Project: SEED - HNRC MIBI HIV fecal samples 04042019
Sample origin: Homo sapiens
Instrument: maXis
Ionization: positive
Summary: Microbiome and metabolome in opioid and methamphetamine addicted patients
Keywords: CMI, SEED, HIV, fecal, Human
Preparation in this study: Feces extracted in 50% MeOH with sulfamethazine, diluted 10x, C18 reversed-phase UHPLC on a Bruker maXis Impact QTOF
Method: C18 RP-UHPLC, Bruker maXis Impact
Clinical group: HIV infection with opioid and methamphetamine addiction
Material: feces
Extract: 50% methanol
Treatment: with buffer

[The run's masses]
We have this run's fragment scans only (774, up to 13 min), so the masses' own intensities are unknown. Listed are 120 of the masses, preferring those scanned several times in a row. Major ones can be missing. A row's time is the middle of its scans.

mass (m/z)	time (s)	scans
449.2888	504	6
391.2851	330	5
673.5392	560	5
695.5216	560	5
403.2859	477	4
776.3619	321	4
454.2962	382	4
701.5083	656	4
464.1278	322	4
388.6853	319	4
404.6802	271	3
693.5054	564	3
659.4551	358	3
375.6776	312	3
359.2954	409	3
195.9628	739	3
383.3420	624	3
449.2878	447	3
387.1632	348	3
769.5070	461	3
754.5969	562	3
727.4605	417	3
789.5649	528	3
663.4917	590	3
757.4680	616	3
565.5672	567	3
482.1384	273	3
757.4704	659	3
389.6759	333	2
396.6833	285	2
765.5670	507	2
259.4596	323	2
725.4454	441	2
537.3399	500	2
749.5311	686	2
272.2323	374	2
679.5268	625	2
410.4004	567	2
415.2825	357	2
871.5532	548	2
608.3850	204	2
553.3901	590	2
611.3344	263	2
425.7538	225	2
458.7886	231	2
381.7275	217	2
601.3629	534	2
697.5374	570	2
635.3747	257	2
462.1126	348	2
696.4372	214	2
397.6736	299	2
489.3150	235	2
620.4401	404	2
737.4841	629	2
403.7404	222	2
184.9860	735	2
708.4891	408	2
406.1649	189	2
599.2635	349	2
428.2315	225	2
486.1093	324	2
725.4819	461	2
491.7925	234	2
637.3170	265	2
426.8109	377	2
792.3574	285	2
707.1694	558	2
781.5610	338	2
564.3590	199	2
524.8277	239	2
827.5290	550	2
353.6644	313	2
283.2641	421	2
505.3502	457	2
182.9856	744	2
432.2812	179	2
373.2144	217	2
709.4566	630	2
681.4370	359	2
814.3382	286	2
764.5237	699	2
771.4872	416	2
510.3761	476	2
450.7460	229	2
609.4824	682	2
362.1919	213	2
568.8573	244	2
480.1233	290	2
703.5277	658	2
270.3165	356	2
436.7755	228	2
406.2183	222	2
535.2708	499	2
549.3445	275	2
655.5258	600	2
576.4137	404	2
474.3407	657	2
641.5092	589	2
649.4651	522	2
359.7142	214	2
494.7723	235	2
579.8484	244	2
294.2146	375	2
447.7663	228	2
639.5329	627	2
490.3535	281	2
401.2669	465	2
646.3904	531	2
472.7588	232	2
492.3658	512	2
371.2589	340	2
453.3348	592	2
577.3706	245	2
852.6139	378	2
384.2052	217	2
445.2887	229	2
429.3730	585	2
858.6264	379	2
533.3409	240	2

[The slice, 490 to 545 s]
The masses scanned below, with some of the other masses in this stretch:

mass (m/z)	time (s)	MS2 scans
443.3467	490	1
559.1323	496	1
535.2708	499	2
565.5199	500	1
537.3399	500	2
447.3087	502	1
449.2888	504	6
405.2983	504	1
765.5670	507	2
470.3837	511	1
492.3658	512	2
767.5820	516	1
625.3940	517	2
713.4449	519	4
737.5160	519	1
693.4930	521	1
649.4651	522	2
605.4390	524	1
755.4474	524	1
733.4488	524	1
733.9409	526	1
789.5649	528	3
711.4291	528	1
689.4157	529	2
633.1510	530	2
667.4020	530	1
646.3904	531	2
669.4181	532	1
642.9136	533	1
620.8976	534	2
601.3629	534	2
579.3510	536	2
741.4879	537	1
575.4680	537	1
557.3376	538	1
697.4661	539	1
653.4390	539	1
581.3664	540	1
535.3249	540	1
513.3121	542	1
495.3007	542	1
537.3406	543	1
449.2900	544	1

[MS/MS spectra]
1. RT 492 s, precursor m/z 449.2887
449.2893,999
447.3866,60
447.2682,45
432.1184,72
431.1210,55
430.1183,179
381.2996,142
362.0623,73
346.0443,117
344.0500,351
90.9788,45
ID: Ion formula probably C24H42NaO6+. This ion alone may not settle the call.

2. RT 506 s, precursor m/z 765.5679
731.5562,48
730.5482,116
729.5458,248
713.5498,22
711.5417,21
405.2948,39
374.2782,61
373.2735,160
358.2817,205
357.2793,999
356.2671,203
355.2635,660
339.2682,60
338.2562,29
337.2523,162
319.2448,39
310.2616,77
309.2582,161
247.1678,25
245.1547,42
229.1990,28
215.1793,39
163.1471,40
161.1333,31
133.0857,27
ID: Ion formula probably C48H77O7+.
Peak assignments: 729.5458 C48H73O5+ (2 H2O lost) | 373.2735 C24H37O3+ | 357.2793 C24H37O2+ | 355.2635 C24H35O2+ | 339.2682 C24H35O+ | 337.2523 C24H33O+ | 309.2582 C23H33+ | 245.1547 C16H21O2+
Ranked candidates for C48H76O7 [M+H]+: CC(CCC(=O)OC1CCC2(C)C(CCC3C2CC(O)C2(C)C(C(C)CCC(=O)O)CCC32)C1)C1CCC2C3CCC4CC(O)CCC4(C)C3CC(=O)C12C: 28% | other: 72%

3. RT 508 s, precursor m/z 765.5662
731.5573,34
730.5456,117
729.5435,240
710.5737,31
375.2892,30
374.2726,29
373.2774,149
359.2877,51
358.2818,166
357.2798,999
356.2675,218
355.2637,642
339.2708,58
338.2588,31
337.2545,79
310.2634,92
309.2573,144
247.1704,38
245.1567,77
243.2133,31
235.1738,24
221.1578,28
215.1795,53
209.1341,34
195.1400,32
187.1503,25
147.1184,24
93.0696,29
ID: Ion formula probably C48H77O7+.
Peak assignments: 357.2798 C24H37O2+ | 355.2637 C24H35O2+ | 339.2708 C24H35O+ | 337.2545 C24H33O+ | 309.2573 C23H33+ | 215.1795 C16H23+
Ranked candidates for C48H76O7 [M+H]+: CC(CCC(=O)OC1CCC2(C)C(CCC3C2CC(O)C2(C)C(C(C)CCC(=O)O)CCC32)C1)C1CCC2C3CCC4CC(O)CCC4(C)C3CC(=O)C12C: 28% | other: 72%

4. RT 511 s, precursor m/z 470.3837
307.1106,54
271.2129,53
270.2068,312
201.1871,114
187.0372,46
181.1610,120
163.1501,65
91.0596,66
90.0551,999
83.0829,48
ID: C27H52NO5+; most likely C27H51NO5 as [M+H]+. No structure assigned. Likely class: Carboxylic acids and derivatives. This ion alone may not settle the call.
Peak assignments: 270.2068 C15H28NO3+ | 90.0551 C3H8NO2+

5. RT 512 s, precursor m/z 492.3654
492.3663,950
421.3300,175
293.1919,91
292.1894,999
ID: Appears at about the same time as scan 4, and the two masses fit one molecule, C27H51NO5, as [M+H]+ there and [M+Na]+ here. The ion is then C27H51NNaO5+.
Peak assignments: 492.3663 C27H51NNaO5+ precursor | 421.3300 C24H46NaO4+ (C3H5NO lost) | 292.1894 C15H27NNaO3+

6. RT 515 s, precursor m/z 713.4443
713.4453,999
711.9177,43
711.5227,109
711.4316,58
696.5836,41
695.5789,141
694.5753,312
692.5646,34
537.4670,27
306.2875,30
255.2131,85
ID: Ion formula probably C36H66NaO12+. This ion alone may not settle the call.

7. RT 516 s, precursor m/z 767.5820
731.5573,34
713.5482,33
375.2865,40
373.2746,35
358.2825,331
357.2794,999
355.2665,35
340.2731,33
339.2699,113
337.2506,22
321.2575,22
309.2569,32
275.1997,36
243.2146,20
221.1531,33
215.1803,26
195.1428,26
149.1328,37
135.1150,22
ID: C48H79O7+; most likely C48H78O7 as [M+H]+. No structure assigned. Likely class: Steroids and steroid derivatives. A better scan would help confirm this.
Peak assignments: 357.2794 C24H37O2+ | 339.2699 C24H35O+
Ranked candidates for C48H78O7 [M+H]+: CC(CCC(=O)OC1CCC2(C)C(C1)CC(O)C1C2CCC2(C)C(C(C)CCC(=O)O)CCC12)C1CCC2C3C(O)CC4CC(O)CCC4(C)C3CCC12C: 11% | CC(CCC(=O)O)C1CCC2C3C(O)CC4CC(OC(=O)CCC(C)C5CCC6C7CCC8CC(O)CCC8(C)C7CC(O)C56C)CCC4(C)C3CCC12C: 3% | CC(CCC(=O)OC1CCC2(C)C(CCC3C2CC(O)C2(C)C(C(C)CCC(=O)O)CCC32)C1)C1CCC2C3CCC4CC(O)CCC4(C)C3CC(O)C12C: 3% | CC(CCC(=O)OC1CCC2(C)C(CCC3C2CC(O)C2(C)C(C(C)CCC(=O)O)CCC32)C1)C1CCC2C3C(O)CC4CC(O)CCC4(C)C3CCC12C: 3% | other: 80%

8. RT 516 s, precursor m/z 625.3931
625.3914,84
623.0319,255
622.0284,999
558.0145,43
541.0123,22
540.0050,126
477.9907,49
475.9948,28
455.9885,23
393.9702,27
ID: Ion formula probably C34H57O10+. This spectrum alone may not be enough to confirm it. Much of the strong signal is not assigned to this ion.

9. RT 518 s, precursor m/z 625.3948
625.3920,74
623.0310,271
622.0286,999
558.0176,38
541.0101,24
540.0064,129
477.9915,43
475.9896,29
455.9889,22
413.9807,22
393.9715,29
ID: Ion formula probably C34H57O10+. This spectrum alone may not be enough to confirm it. Much of the strong signal is not assigned to this ion.

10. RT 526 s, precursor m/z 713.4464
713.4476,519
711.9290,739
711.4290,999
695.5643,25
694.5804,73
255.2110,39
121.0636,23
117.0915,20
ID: Ion formula probably C36H66NaO12+. This ion alone may not settle the call.

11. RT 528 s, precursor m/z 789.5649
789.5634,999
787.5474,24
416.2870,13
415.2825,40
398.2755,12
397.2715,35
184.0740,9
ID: Likely CC(CCC(=O)O)C1CCC2C3C(O)CC4CC(OC(=O)CCC(C)C5CCC6C7CCC8CC(O)CCC8(C)C7CC(O)C56C)CCC4(C)C3CCC12C or a close isomer (C48H78O7, [M+Na]+). Likely class: Steroids and steroid derivatives.
Peak assignments: 789.5634 C48H78NaO7+ precursor | 415.2825 C24H40NaO4+ | 397.2715 C24H38NaO3+
Ranked candidates for C48H78O7 [M+Na]+: CC(CCC(=O)O)C1CCC2C3C(O)CC4CC(OC(=O)CCC(C)C5CCC6C7CCC8CC(O)CCC8(C)C7CC(O)C56C)CCC4(C)C3CCC12C: 18% | CC(CCC(=O)OC1CCC2(C)C(CCC3C2CC(O)C2(C)C(C(C)CCC(=O)O)CCC32)C1)C1CCC2C3CCC4CC(O)CCC4(C)C3CC(O)C12C: 10% | CC(CCC(=O)OC1CCC2(C)C(C1)CC(O)C1C2CCC2(C)C(C(C)CCC(=O)O)CCC12)C1CCC2C3C(O)CC4CC(O)CCC4(C)C3CCC12C: 7% | CC(CCC(=O)OC1CC2CC(O)CCC2(C)C2CCC3(C)C(C(C)CCC(=O)O)CCC3C12)C1CCC2C3C(O)CC4CC(O)CCC4(C)C3CCC12C: 4% | CC(CCC(=O)OC1CCC2(C)C(CCC3C2CC(O)C2(C)C(C(C)CCC(=O)O)CCC32)C1)C1CCC2C3C(O)CC4CC(O)CCC4(C)C3CCC12C: 3% | other: 58%

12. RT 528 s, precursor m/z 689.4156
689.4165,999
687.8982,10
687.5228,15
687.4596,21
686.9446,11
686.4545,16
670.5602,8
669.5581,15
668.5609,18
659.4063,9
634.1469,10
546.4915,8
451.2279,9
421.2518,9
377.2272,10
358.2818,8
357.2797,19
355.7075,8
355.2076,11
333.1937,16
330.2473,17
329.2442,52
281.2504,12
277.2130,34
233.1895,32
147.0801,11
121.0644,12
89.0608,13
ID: Precursor loses CH2O to 659.4063. Low-mass fragments fit 89.0608 C4H9O2+. Possible markers: 89.0608 (polyethylene glycol unit). Formula: undetermined. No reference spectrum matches.

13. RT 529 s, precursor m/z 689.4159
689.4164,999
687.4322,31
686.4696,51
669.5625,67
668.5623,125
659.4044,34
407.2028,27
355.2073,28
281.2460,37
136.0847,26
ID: Ion formula probably C37H63NaO8P+.

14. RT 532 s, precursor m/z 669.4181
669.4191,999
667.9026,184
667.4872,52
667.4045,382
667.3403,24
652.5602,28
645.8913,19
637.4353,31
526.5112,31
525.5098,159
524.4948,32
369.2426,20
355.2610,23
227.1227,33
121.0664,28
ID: Ion formula probably C34H62NaO11+. This ion alone may not settle the call.

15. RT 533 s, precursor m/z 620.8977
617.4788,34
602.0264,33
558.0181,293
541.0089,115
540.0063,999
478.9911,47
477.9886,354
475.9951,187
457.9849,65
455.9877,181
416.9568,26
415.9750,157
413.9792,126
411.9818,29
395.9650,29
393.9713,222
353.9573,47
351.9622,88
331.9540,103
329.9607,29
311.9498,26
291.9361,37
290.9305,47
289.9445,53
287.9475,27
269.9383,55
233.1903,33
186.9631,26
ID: Likely inorganic or metal-containing ion.

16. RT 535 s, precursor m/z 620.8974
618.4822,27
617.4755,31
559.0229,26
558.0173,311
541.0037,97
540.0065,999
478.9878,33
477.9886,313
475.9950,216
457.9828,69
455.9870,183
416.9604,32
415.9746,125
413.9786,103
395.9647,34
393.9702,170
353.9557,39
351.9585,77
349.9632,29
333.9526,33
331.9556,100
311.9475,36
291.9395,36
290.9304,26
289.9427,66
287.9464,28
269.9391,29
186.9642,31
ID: Likely inorganic or metal-containing ion.

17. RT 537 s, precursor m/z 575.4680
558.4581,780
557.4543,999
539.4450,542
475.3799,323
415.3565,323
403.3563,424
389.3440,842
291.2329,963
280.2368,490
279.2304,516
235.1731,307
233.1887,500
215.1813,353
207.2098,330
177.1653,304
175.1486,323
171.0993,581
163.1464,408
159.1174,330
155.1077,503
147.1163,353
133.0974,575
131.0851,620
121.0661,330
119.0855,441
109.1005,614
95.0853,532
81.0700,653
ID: Ion formula probably C36H63O5+.

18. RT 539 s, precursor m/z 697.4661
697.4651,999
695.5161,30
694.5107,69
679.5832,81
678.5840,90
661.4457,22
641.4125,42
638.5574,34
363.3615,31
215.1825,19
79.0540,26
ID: Ion formula probably C40H66NaO8+. This ion alone may not settle the call.

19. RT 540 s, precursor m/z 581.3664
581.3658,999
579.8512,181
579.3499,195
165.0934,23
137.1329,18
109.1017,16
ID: Ion formula probably C40H45N4+. A better scan would help confirm this.

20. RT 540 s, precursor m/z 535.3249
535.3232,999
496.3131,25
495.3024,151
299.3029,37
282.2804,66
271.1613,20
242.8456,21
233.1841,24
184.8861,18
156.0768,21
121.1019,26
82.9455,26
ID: Low-mass fragments fit 156.0768 C6H10N3O2+, 121.1019 C9H13+. Formula: undetermined. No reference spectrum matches.

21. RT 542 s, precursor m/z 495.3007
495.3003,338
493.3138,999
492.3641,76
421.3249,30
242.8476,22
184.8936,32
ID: Ion formula probably C33H39N2O2+. A better scan would help confirm this. Much of the strong signal is not assigned to this ion.

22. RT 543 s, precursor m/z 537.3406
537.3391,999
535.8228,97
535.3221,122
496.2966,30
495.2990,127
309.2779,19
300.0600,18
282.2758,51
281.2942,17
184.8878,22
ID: Ion formula probably C28H50NaO8+. This ion alone may not settle the call.

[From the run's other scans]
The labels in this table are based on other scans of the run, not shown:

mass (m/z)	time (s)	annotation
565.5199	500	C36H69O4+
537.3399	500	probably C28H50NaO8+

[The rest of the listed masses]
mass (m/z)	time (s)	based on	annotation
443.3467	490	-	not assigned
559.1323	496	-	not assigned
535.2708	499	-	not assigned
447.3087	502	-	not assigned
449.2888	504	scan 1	tentatively C24H42NaO6+
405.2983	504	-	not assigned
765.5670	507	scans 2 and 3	tentatively C48H77O7+
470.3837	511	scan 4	probably C27H51NO5 [M+H]+
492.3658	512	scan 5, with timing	probably [M+Na]+ of the molecule that gives 470.3837 (C27H51NO5)
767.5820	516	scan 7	probably C48H78O7 [M+H]+
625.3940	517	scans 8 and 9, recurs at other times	tentatively C34H57O10+ (the spectrum may be mixed) (perhaps background, or a peak's tail)
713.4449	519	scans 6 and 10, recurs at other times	tentatively C36H66NaO12+ (perhaps background, or a peak's tail)
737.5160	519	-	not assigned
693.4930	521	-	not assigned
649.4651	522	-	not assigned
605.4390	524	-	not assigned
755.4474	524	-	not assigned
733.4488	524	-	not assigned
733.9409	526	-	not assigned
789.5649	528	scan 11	likely CC(CCC(=O)O)C1CCC2C3C(O)CC4CC(OC(=O)CCC(C)C5CCC6C7CCC8CC(O)CCC8(C)C7CC(O)C56C)CCC4(C)C3CCC12C or an isomer, C48H78O7 [M+Na]+
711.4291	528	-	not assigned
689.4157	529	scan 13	tentatively C37H63NaO8P+
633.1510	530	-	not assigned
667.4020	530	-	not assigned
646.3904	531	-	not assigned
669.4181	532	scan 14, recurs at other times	tentatively C34H62NaO11+ (perhaps background, or a peak's tail)
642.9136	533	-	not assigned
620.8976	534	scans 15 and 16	probably an inorganic or metal-containing ion
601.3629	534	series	probably a PEG-type polymer or detergent, in a series 44.026 Da apart in neutral mass
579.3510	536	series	probably a PEG-type polymer or detergent, in a series 44.026 Da apart in neutral mass
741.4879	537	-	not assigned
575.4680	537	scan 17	tentatively C36H63O5+
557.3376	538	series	probably a PEG-type polymer or detergent, in a series 44.026 Da apart in neutral mass
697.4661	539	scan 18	tentatively C40H66NaO8+
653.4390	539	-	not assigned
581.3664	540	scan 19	tentatively C40H45N4+
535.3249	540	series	probably a PEG-type polymer or detergent, in a series 44.026 Da apart in neutral mass
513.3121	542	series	probably a PEG-type polymer or detergent, in a series 44.026 Da apart in neutral mass
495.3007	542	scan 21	tentatively C33H39N2O2+ (the spectrum may be mixed)
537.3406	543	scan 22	tentatively C28H50NaO8+
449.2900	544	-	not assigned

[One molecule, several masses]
- At 511 s, 2 masses probably come from one molecule, C27H51NO5: 470.3837 [M+H]+ and 492.3658 [M+Na]+.